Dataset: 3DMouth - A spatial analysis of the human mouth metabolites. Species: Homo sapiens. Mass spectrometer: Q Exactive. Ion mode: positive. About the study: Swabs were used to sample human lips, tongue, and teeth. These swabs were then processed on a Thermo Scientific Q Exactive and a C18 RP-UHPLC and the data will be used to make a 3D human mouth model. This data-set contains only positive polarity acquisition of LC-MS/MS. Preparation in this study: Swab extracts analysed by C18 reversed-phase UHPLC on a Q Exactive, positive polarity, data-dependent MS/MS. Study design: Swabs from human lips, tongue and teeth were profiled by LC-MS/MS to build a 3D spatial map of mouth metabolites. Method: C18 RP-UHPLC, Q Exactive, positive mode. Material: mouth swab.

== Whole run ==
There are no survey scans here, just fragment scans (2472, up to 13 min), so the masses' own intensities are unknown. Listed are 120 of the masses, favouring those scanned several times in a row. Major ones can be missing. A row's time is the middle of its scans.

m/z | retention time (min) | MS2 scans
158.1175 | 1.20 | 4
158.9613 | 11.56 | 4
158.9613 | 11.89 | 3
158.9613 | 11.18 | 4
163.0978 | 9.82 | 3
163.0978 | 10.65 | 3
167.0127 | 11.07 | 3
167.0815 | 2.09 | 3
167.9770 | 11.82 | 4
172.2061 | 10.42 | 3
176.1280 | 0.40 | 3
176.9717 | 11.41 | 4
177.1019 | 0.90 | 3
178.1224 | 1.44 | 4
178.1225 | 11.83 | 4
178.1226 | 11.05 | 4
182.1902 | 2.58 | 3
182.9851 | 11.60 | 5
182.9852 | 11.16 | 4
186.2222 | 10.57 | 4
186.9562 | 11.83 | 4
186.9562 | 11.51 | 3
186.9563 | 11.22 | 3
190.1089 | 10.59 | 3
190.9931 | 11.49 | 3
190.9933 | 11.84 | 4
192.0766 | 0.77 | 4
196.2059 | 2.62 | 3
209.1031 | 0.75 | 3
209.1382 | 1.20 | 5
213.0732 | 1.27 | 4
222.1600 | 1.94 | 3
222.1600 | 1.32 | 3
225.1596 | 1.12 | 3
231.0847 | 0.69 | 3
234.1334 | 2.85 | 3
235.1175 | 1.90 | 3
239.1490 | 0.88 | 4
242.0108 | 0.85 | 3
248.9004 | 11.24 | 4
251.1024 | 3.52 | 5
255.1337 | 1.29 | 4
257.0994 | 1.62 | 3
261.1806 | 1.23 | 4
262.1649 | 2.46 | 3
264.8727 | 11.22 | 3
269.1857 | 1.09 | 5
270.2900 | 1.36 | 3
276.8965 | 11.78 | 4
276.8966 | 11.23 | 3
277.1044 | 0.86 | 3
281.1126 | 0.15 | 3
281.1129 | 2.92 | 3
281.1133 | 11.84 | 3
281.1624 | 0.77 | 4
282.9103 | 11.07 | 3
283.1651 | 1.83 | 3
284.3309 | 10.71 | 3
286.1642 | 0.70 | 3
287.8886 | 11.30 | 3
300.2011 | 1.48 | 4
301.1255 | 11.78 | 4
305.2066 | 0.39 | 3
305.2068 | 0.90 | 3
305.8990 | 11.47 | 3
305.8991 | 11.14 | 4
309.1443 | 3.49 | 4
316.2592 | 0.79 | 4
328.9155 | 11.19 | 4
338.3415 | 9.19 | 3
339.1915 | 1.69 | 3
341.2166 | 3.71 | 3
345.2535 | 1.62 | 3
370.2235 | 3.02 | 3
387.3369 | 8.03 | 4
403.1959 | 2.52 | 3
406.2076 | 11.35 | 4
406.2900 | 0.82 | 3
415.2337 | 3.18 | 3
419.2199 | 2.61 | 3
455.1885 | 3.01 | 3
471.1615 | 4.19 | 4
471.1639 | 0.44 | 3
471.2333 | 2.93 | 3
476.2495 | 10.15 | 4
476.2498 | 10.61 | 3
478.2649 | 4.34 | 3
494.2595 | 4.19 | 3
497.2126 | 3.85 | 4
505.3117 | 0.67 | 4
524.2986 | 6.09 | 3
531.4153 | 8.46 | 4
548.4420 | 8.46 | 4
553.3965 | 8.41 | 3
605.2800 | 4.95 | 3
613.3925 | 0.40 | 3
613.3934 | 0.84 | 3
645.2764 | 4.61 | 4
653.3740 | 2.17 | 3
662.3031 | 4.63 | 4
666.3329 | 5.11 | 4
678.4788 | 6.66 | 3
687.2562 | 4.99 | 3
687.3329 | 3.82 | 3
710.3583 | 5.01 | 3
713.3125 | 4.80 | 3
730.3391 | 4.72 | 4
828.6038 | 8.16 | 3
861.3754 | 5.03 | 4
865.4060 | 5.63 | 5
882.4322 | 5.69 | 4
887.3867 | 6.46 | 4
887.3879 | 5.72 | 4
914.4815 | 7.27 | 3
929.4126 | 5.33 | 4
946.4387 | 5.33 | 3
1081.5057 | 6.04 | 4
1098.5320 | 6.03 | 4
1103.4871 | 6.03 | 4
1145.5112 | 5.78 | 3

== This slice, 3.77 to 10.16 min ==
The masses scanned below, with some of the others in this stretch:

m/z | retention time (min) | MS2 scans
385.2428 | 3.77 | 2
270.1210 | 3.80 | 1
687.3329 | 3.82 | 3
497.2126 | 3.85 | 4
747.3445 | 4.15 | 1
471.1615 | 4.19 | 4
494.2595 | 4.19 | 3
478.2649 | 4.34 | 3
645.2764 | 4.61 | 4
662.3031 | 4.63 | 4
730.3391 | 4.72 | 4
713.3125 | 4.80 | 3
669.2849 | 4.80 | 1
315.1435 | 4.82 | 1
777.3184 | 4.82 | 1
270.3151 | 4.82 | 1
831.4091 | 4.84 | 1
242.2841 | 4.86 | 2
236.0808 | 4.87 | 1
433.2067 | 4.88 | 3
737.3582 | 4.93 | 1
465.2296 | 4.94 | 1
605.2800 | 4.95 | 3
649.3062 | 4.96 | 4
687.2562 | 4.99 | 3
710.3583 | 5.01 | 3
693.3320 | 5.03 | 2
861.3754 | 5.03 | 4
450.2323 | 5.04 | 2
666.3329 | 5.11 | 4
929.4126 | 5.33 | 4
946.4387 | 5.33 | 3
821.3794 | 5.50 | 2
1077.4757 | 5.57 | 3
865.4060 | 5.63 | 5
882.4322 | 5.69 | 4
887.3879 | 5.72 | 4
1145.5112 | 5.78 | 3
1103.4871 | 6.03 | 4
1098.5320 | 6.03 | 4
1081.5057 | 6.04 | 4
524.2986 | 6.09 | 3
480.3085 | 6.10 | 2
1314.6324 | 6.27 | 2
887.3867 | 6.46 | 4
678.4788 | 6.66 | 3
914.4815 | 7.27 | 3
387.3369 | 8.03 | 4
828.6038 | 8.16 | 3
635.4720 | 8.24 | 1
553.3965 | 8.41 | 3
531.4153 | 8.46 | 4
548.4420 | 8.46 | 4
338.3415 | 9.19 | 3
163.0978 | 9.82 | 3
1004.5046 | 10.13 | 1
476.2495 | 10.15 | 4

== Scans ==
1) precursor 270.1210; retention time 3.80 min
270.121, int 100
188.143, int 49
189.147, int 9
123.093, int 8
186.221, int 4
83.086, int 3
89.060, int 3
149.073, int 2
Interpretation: Tentative composition C13H17N3NaO2+. Another ion of the same compound would help confirm this.

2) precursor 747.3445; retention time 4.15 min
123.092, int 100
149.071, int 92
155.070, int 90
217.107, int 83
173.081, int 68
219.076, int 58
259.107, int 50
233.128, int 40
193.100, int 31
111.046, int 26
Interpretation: Low-mass fragments fit 111.046 C6H7O2+.

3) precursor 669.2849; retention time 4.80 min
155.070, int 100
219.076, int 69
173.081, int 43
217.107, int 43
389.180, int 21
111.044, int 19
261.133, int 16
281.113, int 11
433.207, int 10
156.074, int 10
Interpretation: No confident match or formula.

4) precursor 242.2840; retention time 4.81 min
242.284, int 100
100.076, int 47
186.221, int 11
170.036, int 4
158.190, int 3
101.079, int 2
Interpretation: Tentative composition C16H36N+.

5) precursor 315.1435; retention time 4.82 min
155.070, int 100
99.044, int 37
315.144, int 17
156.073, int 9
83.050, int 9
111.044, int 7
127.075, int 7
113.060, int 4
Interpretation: Formula candidates: C15H23O7+, score 0.67. The first would be C15H22O7 as [M+H]+. Assuming C15H23O7+: fragments: 127.075 C7H11O2+, 113.060 C6H9O2+, 111.044 C6H7O2+, 99.044 C5H7O2+, 83.050 C5H7O+.

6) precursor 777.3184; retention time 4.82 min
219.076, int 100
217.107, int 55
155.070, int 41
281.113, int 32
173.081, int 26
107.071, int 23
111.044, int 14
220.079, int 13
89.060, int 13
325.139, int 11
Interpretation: Low-mass fragments fit 107.071 C4H11O3+, 89.060 C4H9O2+.

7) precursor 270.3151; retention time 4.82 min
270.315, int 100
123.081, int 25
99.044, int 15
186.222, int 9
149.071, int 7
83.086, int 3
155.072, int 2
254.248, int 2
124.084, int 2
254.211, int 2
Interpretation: Tentative composition C18H40N+.

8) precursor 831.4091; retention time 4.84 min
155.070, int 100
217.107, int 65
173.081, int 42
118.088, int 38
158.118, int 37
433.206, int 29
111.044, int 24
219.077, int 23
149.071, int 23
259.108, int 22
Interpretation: Low-mass fragments fit 118.088 C5H12NO2+.

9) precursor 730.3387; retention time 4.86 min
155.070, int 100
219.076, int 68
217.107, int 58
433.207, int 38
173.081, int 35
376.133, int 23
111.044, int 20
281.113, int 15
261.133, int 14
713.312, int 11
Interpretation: Losses from the precursor: NH3 to 713.312.

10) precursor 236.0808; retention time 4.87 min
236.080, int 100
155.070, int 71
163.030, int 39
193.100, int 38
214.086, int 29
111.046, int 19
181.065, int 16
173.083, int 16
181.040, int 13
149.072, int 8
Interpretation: Low-mass fragments fit 111.046 C6H7O2+.

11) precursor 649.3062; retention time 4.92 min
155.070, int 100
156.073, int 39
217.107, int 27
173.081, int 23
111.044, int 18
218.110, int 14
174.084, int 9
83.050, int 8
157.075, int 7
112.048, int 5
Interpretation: Tentative composition C30H49O15+. Estimated probability 0.66.
Peak assignments: 83.050 C5H7O+; 111.044 C6H7O2+; 173.081 C8H13O4+; 217.107 C10H17O5+
Chance of each structure for C30H48O15 [M+H]+: O=C1CCCCC(=O)OCCOCCOC(=O)CCCCC(=O)OCCOCCOC(=O)CCCCC(=O)OCCOCCO1 (in silico) (0.22); something else (0.78)

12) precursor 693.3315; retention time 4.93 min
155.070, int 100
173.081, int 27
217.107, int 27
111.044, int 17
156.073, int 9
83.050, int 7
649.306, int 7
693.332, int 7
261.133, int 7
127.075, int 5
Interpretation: Likely formula C32H52O16 ([M+H]+, ion C32H53O16+). Estimated probability 0.77.
Peak assignments: 83.050 C5H7O+; 111.044 C6H7O2+; 127.075 C7H11O2+; 173.081 C8H13O4+; 217.107 C10H17O5+; 261.133 C12H21O6+; 649.306 C30H49O15+; 693.332 precursor

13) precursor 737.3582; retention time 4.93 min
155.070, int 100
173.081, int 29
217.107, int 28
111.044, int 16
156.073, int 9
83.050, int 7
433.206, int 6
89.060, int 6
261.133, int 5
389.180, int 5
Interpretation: Tentative composition C34H57O17+. Another ion of the same compound would help confirm this. Estimated probability 0.81.
Peak assignments: 83.050 C5H7O+; 89.060 C4H9O2+; 111.044 C6H7O2+; 173.081 C8H13O4+; 217.107 C10H17O5+; 261.133 C12H21O6+; 389.180 C18H29O9+; 433.206 C20H33O10+

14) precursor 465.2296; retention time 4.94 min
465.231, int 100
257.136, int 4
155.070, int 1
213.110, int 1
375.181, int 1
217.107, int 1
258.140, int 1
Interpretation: Tentative composition C21H37O11+. A better scan would help confirm this.

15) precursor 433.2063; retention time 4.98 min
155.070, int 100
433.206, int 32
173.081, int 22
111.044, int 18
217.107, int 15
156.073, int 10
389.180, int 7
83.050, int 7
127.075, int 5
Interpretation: Tentatively 1,4,7,14,17,20-hexaoxacyclohexacosane-8,13,21,26-tetrone, O=C1CCCCC(=O)OCCOCCOC(=O)CCCCC(=O)OCCOCCO1 (C20H32O10, [M+H]+). Estimated probability 0.67.
Peak assignments: 83.050 C5H7O+; 111.044 C6H7O2+; 127.075 C7H11O2+; 173.081 C8H13O4+; 217.107 C10H17O5+; 389.180 C18H29O9+; 433.206 precursor
Chance of each structure for C20H32O10 [M+H]+: 1,4,7,14,17,20-hexaoxacyclohexacosane-8,13,21,26-tetrone, O=C1CCCCC(=O)OCCOCCOC(=O)CCCCC(=O)OCCOCCO1 (0.67); something else (0.33)

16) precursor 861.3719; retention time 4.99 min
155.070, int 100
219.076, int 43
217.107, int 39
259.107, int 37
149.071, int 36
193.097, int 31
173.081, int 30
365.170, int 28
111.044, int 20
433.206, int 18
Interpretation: No confident match or formula.

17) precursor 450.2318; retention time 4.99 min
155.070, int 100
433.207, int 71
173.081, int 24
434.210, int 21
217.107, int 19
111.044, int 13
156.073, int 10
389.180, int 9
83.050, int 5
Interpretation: [M+NH4]+ of C20H32O10, probably 1,4,7,14,17,20-hexaoxacyclohexacosane-8,13,21,26-tetrone, O=C1CCCCC(=O)OCCOCCOC(=O)CCCCC(=O)OCCOCCO1. Estimated probability 0.74.
Peak assignments: 83.050 C5H7O+; 111.044 C6H7O2+; 173.081 C8H13O4+; 217.107 C10H17O5+; 389.180 C18H29O9+; 433.207 C20H33O10+
Chance of each structure for C20H32O10 [M+NH4]+: 1,4,7,14,17,20-hexaoxacyclohexacosane-8,13,21,26-tetrone, O=C1CCCCC(=O)OCCOCCOC(=O)CCCCC(=O)OCCOCCO1 (0.74); something else (0.26)

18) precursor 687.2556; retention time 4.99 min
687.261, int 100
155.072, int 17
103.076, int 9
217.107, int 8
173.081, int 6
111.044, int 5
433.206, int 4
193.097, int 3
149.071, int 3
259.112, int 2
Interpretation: Tentative composition C30H48KO15+. Another ion of the same compound would help confirm this. Estimated probability 0.58.
Peak assignments: 103.076 C5H11O2+; 111.044 C6H7O2+; 173.081 C8H13O4+; 217.107 C10H17O5+; 433.206 C20H33O10+; 687.261 precursor

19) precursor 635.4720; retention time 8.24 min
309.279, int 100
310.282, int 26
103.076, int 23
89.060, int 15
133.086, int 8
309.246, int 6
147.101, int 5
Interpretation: [M+H]+ of C34H66O10; a weak lead is CCCCCCCCC=CCCCCCCCC(=O)OCCOCCOCCOCCOCCOCCOCCOCCO or something close to it. Estimated probability 0.64.
Peak assignments: 103.076 C5H11O2+; 147.101 C7H15O3+; 309.246 C19H33O3+; 309.279 C20H37O2+

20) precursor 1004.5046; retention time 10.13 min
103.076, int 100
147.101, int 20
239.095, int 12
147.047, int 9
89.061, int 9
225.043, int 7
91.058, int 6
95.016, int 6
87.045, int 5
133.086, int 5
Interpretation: Low-mass fragments fit 89.061 C4H9O2+, 87.045 C4H7O2+.

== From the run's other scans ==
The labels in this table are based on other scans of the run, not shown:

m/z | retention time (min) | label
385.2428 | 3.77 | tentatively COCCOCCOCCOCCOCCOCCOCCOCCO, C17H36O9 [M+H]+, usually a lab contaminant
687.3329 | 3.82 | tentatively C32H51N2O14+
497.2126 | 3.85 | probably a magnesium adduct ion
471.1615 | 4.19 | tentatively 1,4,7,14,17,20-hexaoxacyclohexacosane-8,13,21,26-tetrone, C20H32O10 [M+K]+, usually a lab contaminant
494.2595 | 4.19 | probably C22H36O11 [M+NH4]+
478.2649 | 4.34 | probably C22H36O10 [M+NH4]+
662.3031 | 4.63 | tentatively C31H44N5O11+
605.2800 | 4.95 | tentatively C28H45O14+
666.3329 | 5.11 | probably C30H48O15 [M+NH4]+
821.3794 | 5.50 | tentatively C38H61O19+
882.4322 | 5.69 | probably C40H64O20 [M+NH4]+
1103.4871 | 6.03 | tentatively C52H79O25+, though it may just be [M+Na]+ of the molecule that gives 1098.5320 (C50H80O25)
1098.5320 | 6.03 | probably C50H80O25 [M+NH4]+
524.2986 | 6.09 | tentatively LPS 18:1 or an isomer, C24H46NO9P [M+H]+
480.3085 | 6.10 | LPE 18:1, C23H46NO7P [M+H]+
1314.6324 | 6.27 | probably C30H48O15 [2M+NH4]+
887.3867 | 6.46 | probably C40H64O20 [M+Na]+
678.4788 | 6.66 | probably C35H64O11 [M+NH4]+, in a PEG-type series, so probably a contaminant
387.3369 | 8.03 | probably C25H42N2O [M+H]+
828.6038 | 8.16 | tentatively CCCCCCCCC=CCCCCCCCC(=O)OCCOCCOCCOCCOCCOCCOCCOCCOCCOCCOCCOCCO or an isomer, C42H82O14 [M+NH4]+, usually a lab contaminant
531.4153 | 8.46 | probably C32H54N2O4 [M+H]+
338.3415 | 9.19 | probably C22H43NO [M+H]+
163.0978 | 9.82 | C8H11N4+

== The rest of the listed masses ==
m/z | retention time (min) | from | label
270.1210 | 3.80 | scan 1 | tentatively C13H17N3NaO2+
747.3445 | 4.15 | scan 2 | unknown
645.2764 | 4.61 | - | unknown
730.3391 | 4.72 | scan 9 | unknown
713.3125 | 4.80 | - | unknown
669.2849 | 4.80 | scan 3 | unknown
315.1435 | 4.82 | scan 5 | unknown
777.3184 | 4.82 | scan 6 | unknown
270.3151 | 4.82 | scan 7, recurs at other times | tentatively C18H40N+ (perhaps background, or a peak's tail)
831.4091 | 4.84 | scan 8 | unknown
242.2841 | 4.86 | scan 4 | tentatively C16H36N+
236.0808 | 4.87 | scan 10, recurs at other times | unknown (perhaps background, or a peak's tail)
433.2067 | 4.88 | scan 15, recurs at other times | tentatively 1,4,7,14,17,20-hexaoxacyclohexacosane-8,13,21,26-tetrone, C20H32O10 [M+H]+, usually a lab contaminant (perhaps background, or a peak's tail)
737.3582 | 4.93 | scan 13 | tentatively C34H57O17+
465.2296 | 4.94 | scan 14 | tentatively C21H37O11+
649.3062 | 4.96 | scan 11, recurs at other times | tentatively C30H49O15+ (perhaps background, or a peak's tail)
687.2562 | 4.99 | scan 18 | tentatively C30H48KO15+
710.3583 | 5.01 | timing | probably [M+NH4]+ of the molecule that gives 693.3320 (C32H52O16)
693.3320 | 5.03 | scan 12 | probably C32H52O16 [M+H]+
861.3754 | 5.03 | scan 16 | unknown
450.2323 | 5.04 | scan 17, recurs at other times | likely 1,4,7,14,17,20-hexaoxacyclohexacosane-8,13,21,26-tetrone, C20H32O10 [M+NH4]+, usually a lab contaminant (perhaps background, or a peak's tail)
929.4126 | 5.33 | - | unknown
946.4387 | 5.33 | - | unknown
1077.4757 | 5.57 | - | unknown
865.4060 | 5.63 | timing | probably [M+H]+ of the molecule that gives 882.4322 (C40H64O20)
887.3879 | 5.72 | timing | probably [M+Na]+ of the molecule that gives 882.4322 (C40H64O20)
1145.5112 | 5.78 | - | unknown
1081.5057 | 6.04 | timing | probably [M+H]+ of the molecule that gives 1098.5320 (C50H80O25)
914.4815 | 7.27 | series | likely a PEG-type polymer or detergent, one of a series with steps of C2H4O
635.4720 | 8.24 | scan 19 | tentatively CCCCCCCCC=CCCCCCCCC(=O)OCCOCCOCCOCCOCCOCCOCCOCCO or an isomer, C34H66O10 [M+H]+, usually a lab contaminant
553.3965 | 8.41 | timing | probably [M+Na]+ of the molecule that gives 531.4153 (C32H54N2O4)
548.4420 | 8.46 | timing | probably [M+NH4]+ of the molecule that gives 531.4153 (C32H54N2O4)
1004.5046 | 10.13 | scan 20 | unknown
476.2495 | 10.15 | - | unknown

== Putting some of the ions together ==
- At 5.03 min, 2 masses probably come from one molecule, C32H52O16: 693.3320 [M+H]+ and 710.3583 [M+NH4]+.
- At 5.69 min, 3 masses probably come from one molecule, C40H64O20: 882.4322 [M+NH4]+, 865.4060 [M+H]+ and 887.3879 [M+Na]+.
- At 6.03 min, 2 masses probably come from one molecule, C50H80O25: 1098.5320 [M+NH4]+ and 1081.5057 [M+H]+.
- At 8.46 min, 3 masses probably come from one molecule, C32H54N2O4: 531.4153 [M+H]+, 553.3965 [M+Na]+ and 548.4420 [M+NH4]+.